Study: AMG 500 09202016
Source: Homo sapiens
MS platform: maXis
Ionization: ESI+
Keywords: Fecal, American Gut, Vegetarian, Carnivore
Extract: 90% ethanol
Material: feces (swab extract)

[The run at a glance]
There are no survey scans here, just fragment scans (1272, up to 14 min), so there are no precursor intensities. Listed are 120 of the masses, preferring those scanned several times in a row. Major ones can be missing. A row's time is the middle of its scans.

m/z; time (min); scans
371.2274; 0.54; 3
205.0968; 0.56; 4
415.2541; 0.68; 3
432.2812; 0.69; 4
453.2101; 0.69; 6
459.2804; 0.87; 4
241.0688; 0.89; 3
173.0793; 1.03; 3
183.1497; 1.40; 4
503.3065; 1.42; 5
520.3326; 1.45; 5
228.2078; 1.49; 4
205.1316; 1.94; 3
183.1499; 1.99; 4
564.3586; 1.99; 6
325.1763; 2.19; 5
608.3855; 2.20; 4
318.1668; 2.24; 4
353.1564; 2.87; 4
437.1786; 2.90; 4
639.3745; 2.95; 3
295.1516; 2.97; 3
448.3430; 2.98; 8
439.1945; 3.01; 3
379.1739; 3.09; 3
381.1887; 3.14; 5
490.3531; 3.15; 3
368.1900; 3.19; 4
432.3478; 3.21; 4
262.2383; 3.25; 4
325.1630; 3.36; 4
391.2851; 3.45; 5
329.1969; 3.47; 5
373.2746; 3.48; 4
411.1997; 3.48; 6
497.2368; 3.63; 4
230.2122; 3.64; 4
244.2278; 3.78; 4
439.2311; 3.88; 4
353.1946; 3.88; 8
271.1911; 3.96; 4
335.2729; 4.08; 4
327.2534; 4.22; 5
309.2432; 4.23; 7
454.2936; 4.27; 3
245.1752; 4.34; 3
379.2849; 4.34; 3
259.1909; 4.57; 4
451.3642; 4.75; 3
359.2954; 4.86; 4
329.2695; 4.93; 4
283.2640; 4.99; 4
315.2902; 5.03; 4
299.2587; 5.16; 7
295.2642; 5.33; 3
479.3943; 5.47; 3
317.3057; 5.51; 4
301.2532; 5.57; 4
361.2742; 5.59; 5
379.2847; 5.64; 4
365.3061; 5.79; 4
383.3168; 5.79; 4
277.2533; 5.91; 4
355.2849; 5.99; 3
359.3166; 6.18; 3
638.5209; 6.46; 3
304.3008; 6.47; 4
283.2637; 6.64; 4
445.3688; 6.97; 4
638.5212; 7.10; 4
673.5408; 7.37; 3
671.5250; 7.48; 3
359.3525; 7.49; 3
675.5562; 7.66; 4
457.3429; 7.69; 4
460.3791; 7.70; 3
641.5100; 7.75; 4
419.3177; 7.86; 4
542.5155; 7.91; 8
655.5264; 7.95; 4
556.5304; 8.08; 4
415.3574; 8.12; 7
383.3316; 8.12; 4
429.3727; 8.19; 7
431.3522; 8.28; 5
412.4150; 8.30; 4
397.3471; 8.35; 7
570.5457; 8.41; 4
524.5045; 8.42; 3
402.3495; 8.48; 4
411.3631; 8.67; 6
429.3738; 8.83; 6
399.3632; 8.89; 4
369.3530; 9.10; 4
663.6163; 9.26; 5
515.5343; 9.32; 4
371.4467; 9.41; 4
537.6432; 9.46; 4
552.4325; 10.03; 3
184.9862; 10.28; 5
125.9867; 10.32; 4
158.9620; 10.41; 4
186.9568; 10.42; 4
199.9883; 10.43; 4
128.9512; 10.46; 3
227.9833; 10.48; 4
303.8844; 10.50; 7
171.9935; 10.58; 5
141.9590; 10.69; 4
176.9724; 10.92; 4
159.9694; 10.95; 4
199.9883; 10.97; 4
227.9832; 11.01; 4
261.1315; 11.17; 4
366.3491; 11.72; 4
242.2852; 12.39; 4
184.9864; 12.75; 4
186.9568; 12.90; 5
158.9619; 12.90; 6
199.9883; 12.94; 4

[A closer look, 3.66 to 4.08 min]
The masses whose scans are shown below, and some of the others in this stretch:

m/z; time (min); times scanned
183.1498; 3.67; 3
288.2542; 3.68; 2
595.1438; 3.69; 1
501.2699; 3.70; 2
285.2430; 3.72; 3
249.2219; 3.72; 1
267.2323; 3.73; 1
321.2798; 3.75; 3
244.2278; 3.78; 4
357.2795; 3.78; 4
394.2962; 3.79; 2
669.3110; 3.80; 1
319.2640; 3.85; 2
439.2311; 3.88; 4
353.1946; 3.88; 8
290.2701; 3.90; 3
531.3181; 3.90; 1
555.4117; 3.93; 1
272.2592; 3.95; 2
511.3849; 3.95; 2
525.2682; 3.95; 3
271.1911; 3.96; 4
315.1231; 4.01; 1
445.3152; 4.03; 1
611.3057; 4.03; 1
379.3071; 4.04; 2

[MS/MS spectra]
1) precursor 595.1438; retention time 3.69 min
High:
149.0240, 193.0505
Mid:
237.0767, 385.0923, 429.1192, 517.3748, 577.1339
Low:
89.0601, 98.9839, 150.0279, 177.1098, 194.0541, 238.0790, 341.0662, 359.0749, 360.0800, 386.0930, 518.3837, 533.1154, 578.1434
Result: [M+H]+ of C30H26O13; best candidate, uncertain: O=C(O)c1ccc(C(=O)OCCOC(=O)c2ccc(C(=O)OCCOC(=O)c3ccc(C(=O)OCCO)cc3)cc2)cc1. Confidence 0.59.
Ranked candidates for C30H26O13 [M+H]+:
  59% O=C(O)c1ccc(C(=O)OCCOC(=O)c2ccc(C(=O)OCCOC(=O)c3ccc(C(=O)OCCO)cc3)cc2)cc1
  41% something else
Fragment ions:
  89.0601 C4H9O2+
  149.0240 C8H5O3+
  193.0505 C10H9O4+
  237.0767 C12H13O5+
  341.0662 C18H13O7+
  385.0923 C20H17O8+
  429.1192 C22H21O9+ loss of C8H6O4
  577.1339 C30H25O12+ loss of H2O

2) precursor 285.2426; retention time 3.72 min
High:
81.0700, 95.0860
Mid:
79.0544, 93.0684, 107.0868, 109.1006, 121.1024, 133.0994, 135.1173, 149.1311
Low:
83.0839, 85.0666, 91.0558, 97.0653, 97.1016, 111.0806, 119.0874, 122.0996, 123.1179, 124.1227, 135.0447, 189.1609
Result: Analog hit: Avocadene 2-acetate | C=CCCCCCCCCCCCC(O)CC(CO)OC(C)=O | [M+H-H2O]+ | delta -26.0157 | -C2H2. Ion formula C17H33O3+. The formula is firmer than the structure.
Fragment ions:
  79.0544 C6H7+
  81.0700 C6H9+
  95.0860 C7H11+ loss of C10H22O3
  97.0653 C6H9O+ loss of C11H24O2
  97.1016 C7H13+ loss of C10H20O3
  107.0868 C8H11+
  109.1006 C8H13+ loss of C9H20O3
  121.1024 C9H13+
  123.1179 C9H15+ loss of C8H18O3
  135.1173 C10H15+

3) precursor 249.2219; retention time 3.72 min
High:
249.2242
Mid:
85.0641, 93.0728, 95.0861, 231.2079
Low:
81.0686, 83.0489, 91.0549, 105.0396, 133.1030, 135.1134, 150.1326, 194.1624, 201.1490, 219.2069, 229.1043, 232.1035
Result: Small ions: 95.0861 C7H11+, 91.0549 C7H7+. Often a marker: 91.0549 (benzyl or tropylium); isomers are possible.

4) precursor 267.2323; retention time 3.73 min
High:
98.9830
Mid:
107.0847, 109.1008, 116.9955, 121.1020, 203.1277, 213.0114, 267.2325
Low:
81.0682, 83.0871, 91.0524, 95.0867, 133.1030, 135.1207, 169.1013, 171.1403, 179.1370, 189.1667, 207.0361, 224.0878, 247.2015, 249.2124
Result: Ion formula probably C17H31O2+. Much of the strong signal is not assigned to this ion.

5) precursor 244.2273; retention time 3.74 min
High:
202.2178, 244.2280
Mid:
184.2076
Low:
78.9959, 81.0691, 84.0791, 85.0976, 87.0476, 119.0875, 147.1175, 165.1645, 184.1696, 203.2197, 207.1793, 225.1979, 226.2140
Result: Ion formula probably C14H30NO2+. This scan alone may not settle the call. Confidence 0.73.
Ranked candidates for C14H29NO2 [M+H]+:
  28% N-lauroylethanolamine, CCCCCCCCCCCC(=O)NCCO
  72% something else
Fragment ions:
  165.1645 C12H21+
  184.2076 C12H26N+ loss of C2H4O2
  202.2178 C12H28NO+ loss of C2H2O
  244.2280 C14H30NO2+ (precursor)

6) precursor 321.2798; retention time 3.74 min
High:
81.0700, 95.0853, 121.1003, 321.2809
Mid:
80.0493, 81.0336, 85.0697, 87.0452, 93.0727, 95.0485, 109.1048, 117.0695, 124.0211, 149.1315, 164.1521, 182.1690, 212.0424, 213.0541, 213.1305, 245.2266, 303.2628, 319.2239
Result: Ion formula C21H37O2+; adduct and structure open.

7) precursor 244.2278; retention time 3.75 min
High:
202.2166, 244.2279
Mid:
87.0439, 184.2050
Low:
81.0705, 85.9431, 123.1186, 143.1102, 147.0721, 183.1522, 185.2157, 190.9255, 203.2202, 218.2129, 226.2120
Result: Ion formula probably C14H30NO2+. This scan alone may not settle the call. Confidence 0.90.
Fragment ions:
  81.0705 C6H9+
  87.0439 C4H7O2+ loss of C10H23N
  202.2166 C12H28NO+ loss of C2H2O
  218.2129 C12H28NO2+ loss of C2H2
  244.2279 C14H30NO2+ (precursor)

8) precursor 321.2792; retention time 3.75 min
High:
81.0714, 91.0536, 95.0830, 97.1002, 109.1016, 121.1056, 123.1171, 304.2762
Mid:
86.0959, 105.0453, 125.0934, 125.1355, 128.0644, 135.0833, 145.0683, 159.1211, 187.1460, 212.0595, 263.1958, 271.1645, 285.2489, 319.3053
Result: Small ions: 123.1171 C9H15+, 109.1016 C8H13+, 105.0453 C6H5N2+, 86.0959 C5H12N+. Often a marker: 86.0959 (leucine or isoleucine immonium); isomers are possible.

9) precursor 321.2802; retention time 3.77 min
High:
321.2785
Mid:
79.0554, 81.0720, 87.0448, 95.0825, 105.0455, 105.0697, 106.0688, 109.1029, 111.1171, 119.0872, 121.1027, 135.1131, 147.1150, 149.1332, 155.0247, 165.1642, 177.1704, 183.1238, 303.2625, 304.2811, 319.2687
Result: Ion formula C21H37O2+; adduct and structure open. Much of the strong signal is not assigned to this ion.

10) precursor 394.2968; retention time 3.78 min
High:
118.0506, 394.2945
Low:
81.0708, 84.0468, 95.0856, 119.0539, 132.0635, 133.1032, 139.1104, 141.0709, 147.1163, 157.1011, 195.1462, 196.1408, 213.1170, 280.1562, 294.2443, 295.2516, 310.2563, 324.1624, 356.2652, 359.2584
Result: Ion formula probably C23H40NO4+. Confidence 0.57.
Fragment ions:
  81.0708 C6H9+
  95.0856 C7H11+
  118.0506 C4H8NO3+
  141.0709 C11H9+
  157.1011 C12H13+
  280.1562 C15H22NO4+ loss of C8H18
  294.2443 C18H32NO2+ loss of C5H8O2
  359.2584 C23H35O3+ loss of H2O + NH3
  394.2945 C23H40NO4+ (precursor)

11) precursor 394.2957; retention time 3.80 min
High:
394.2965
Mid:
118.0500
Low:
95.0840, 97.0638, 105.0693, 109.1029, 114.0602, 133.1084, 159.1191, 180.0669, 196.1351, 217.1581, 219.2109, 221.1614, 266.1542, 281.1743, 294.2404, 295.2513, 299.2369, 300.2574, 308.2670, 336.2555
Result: Ion formula probably C23H40NO4+. Confidence 0.59.
Fragment ions:
  105.0693 C8H9+
  118.0500 C4H8NO3+
  180.0669 C9H10NO3+
  196.1351 C11H18NO2+ loss of C12H22O2
  219.2109 C16H27+ loss of C7H13NO4
  281.1743 C16H25O4+ loss of C7H15N
  299.2369 C21H31O+
  336.2555 C20H34NO3+ loss of C3H6O
  394.2965 C23H40NO4+ (precursor)

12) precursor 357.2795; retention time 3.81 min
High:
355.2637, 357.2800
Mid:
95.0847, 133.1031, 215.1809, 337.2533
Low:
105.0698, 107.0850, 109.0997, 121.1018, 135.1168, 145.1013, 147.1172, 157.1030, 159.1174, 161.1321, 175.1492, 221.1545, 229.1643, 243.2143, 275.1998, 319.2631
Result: Ion formula C24H37O2+; adduct and structure open. Confidence 0.99.
Fragment ions:
  105.0698 C8H9+
  107.0850 C8H11+
  121.1018 C9H13+
  135.1168 C10H15+
  145.1013 C11H13+
  147.1172 C11H15+
  159.1174 C12H15+ loss of C12H22O2
  161.1321 C12H17+ loss of C12H20O2
  175.1492 C13H19+ loss of C11H18O2
  215.1809 C16H23+ loss of C8H14O2
  221.1545 C14H21O2+ loss of C10H16
  275.1998 C18H27O2+ loss of C6H10
  319.2631 C21H35O2+ loss of C3H2
  357.2800 C24H37O2+ (precursor)

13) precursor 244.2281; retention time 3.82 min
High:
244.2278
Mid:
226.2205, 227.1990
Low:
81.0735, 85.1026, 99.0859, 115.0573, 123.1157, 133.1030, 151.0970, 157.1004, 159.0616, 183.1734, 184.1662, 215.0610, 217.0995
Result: Ion formula probably C14H30NO2+.

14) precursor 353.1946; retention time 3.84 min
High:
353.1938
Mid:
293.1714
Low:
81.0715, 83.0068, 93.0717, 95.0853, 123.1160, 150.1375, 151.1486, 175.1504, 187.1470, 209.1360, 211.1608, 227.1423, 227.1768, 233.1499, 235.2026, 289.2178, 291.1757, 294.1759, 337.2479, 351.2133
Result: Ion formula probably C17H30NaO6+. This scan alone may not settle the call.

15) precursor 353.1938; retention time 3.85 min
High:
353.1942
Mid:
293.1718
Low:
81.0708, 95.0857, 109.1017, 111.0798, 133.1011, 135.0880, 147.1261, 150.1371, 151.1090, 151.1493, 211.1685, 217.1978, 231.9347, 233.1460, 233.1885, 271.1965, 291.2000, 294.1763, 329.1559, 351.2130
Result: Ion C17H30NaO6+, likely [M+Na]+ of C17H30O6; structure open. Confidence 0.97.
Ranked candidates for C17H30O6 [M+Na]+:
  11% (3,7-diacetyloxy-2,8-dimethylnonan-5-yl) acetate, CC(=O)OC(CC(OC(C)=O)C(C)C)CC(OC(C)=O)C(C)C
  11% 2,2-bis(acetyloxymethyl)nonyl acetate, CCCCCCCC(COC(C)=O)(COC(C)=O)COC(C)=O
  78% something else
Fragment ions:
  81.0708 C6H9+
  95.0857 C7H11+
  109.1017 C8H13+
  151.1493 C11H19+
  211.1685 C11H24NaO2+ loss of C6H6O4
  233.1885 C14H26NaO+ loss of C3H4O5
  293.1718 C15H26NaO4+ loss of C2H4O2
  353.1942 C17H30NaO6+ (precursor)

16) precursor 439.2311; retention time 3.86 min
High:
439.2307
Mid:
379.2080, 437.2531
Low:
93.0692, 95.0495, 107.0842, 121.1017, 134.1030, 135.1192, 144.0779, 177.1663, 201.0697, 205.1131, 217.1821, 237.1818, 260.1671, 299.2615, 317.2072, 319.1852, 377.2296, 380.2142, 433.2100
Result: Ion formula probably C21H36NaO8+. This scan alone may not settle the call.

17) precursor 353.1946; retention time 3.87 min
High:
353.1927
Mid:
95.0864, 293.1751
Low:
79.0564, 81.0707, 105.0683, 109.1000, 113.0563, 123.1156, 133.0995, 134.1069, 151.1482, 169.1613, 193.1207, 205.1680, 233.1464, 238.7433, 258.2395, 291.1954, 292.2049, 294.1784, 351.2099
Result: Ion formula probably C17H30NaO6+.

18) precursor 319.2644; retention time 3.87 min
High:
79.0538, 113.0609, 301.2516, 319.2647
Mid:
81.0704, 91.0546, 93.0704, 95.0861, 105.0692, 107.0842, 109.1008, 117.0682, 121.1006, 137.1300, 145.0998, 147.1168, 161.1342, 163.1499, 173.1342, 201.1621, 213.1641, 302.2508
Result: Ion formula C21H35O2+; adduct and structure open.

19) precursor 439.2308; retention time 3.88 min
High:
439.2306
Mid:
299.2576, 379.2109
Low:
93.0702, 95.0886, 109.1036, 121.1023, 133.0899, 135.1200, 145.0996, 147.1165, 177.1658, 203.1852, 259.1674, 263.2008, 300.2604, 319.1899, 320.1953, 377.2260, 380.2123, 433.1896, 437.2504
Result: Ion C21H36NaO8+, likely [M+Na]+ of C21H36O8; structure open. Confidence 0.98.
Fragment ions:
  93.0702 C7H9+
  121.1023 C9H13+
  259.1674 C15H24NaO2+ loss of C6H12O6
  299.2576 C18H35O3+ loss of C3HNaO5
  379.2109 C19H32NaO6+ loss of C2H4O2
  439.2306 C21H36NaO8+ (precursor)

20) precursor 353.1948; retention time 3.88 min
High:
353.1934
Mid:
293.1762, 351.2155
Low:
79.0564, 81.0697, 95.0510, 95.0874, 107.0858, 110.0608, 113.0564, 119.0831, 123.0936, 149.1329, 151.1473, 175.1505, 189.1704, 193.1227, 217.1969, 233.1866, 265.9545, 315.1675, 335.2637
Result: Ion formula probably C17H30NaO6+. This scan alone may not settle the call.

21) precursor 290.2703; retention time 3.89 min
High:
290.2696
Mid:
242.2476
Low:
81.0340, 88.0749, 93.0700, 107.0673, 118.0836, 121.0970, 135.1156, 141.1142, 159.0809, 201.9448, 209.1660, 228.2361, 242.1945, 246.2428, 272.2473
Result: Ion C16H36NO3+, likely [M+H]+ of C16H35NO3; structure open. This scan alone may not settle the call. Confidence 0.80.
Fragment ions:
  81.0340 C5H5O+
  93.0700 C7H9+
  242.2476 C15H32NO+ loss of CH4O2
  246.2428 C14H32NO2+ loss of C2H4O
  290.2696 C16H36NO3+ (precursor)

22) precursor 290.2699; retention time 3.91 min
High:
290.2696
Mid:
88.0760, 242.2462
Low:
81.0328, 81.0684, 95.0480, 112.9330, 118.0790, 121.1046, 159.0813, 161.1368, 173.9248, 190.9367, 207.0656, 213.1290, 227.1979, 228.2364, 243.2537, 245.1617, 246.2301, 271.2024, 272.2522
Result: Ion formula probably C16H36NO3+. This scan alone may not settle the call.

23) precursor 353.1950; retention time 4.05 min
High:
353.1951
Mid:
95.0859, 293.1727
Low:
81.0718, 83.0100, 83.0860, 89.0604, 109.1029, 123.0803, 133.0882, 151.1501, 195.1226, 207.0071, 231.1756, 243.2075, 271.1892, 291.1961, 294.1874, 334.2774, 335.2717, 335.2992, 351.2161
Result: Ion formula probably C17H30NaO6+. This scan alone may not settle the call. Confidence 0.81.
Fragment ions:
  83.0100 C2H4NaO2+
  83.0860 C6H11+
  89.0604 C4H9O2+
  95.0859 C7H11+
  123.0803 C8H11O+
  195.1226 C8H19O5+ loss of C9H11NaO
  231.1756 C16H23O+
  271.1892 C13H28NaO4+ loss of C4H2O2
  293.1727 C15H26NaO4+ loss of C2H4O2
  353.1951 C17H30NaO6+ (precursor)

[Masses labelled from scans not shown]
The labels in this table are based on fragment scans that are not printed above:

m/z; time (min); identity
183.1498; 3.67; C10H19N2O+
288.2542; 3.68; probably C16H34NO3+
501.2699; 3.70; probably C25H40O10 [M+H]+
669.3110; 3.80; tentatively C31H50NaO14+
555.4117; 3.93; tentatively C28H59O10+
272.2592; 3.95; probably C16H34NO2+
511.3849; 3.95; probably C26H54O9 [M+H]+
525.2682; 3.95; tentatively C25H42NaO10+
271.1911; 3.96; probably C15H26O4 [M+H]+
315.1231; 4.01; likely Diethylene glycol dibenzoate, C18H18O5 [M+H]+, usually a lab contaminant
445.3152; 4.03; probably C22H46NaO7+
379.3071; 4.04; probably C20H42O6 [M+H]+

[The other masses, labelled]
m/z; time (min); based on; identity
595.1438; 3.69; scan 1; tentatively O=C(O)c1ccc(C(=O)OCCOC(=O)c2ccc(C(=O)OCCOC(=O)c3ccc(C(=O)OCCO)cc3)cc2)cc1, C30H26O13 [M+H]+, usually a lab contaminant
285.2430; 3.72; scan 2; C17H33O3+
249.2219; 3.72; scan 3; unknown
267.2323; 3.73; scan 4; tentatively C17H31O2+ (the spectrum may be mixed)
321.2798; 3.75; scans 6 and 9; probably C21H37O2+
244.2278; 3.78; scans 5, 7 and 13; tentatively C14H30NO2+
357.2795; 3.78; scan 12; C24H37O2+
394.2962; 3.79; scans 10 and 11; tentatively C23H40NO4+
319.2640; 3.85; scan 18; probably C21H35O2+
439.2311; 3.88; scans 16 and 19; probably C21H36O8 [M+Na]+
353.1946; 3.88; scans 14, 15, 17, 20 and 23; probably C17H30O6 [M+Na]+
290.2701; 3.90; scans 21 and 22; probably C16H35NO3 [M+H]+
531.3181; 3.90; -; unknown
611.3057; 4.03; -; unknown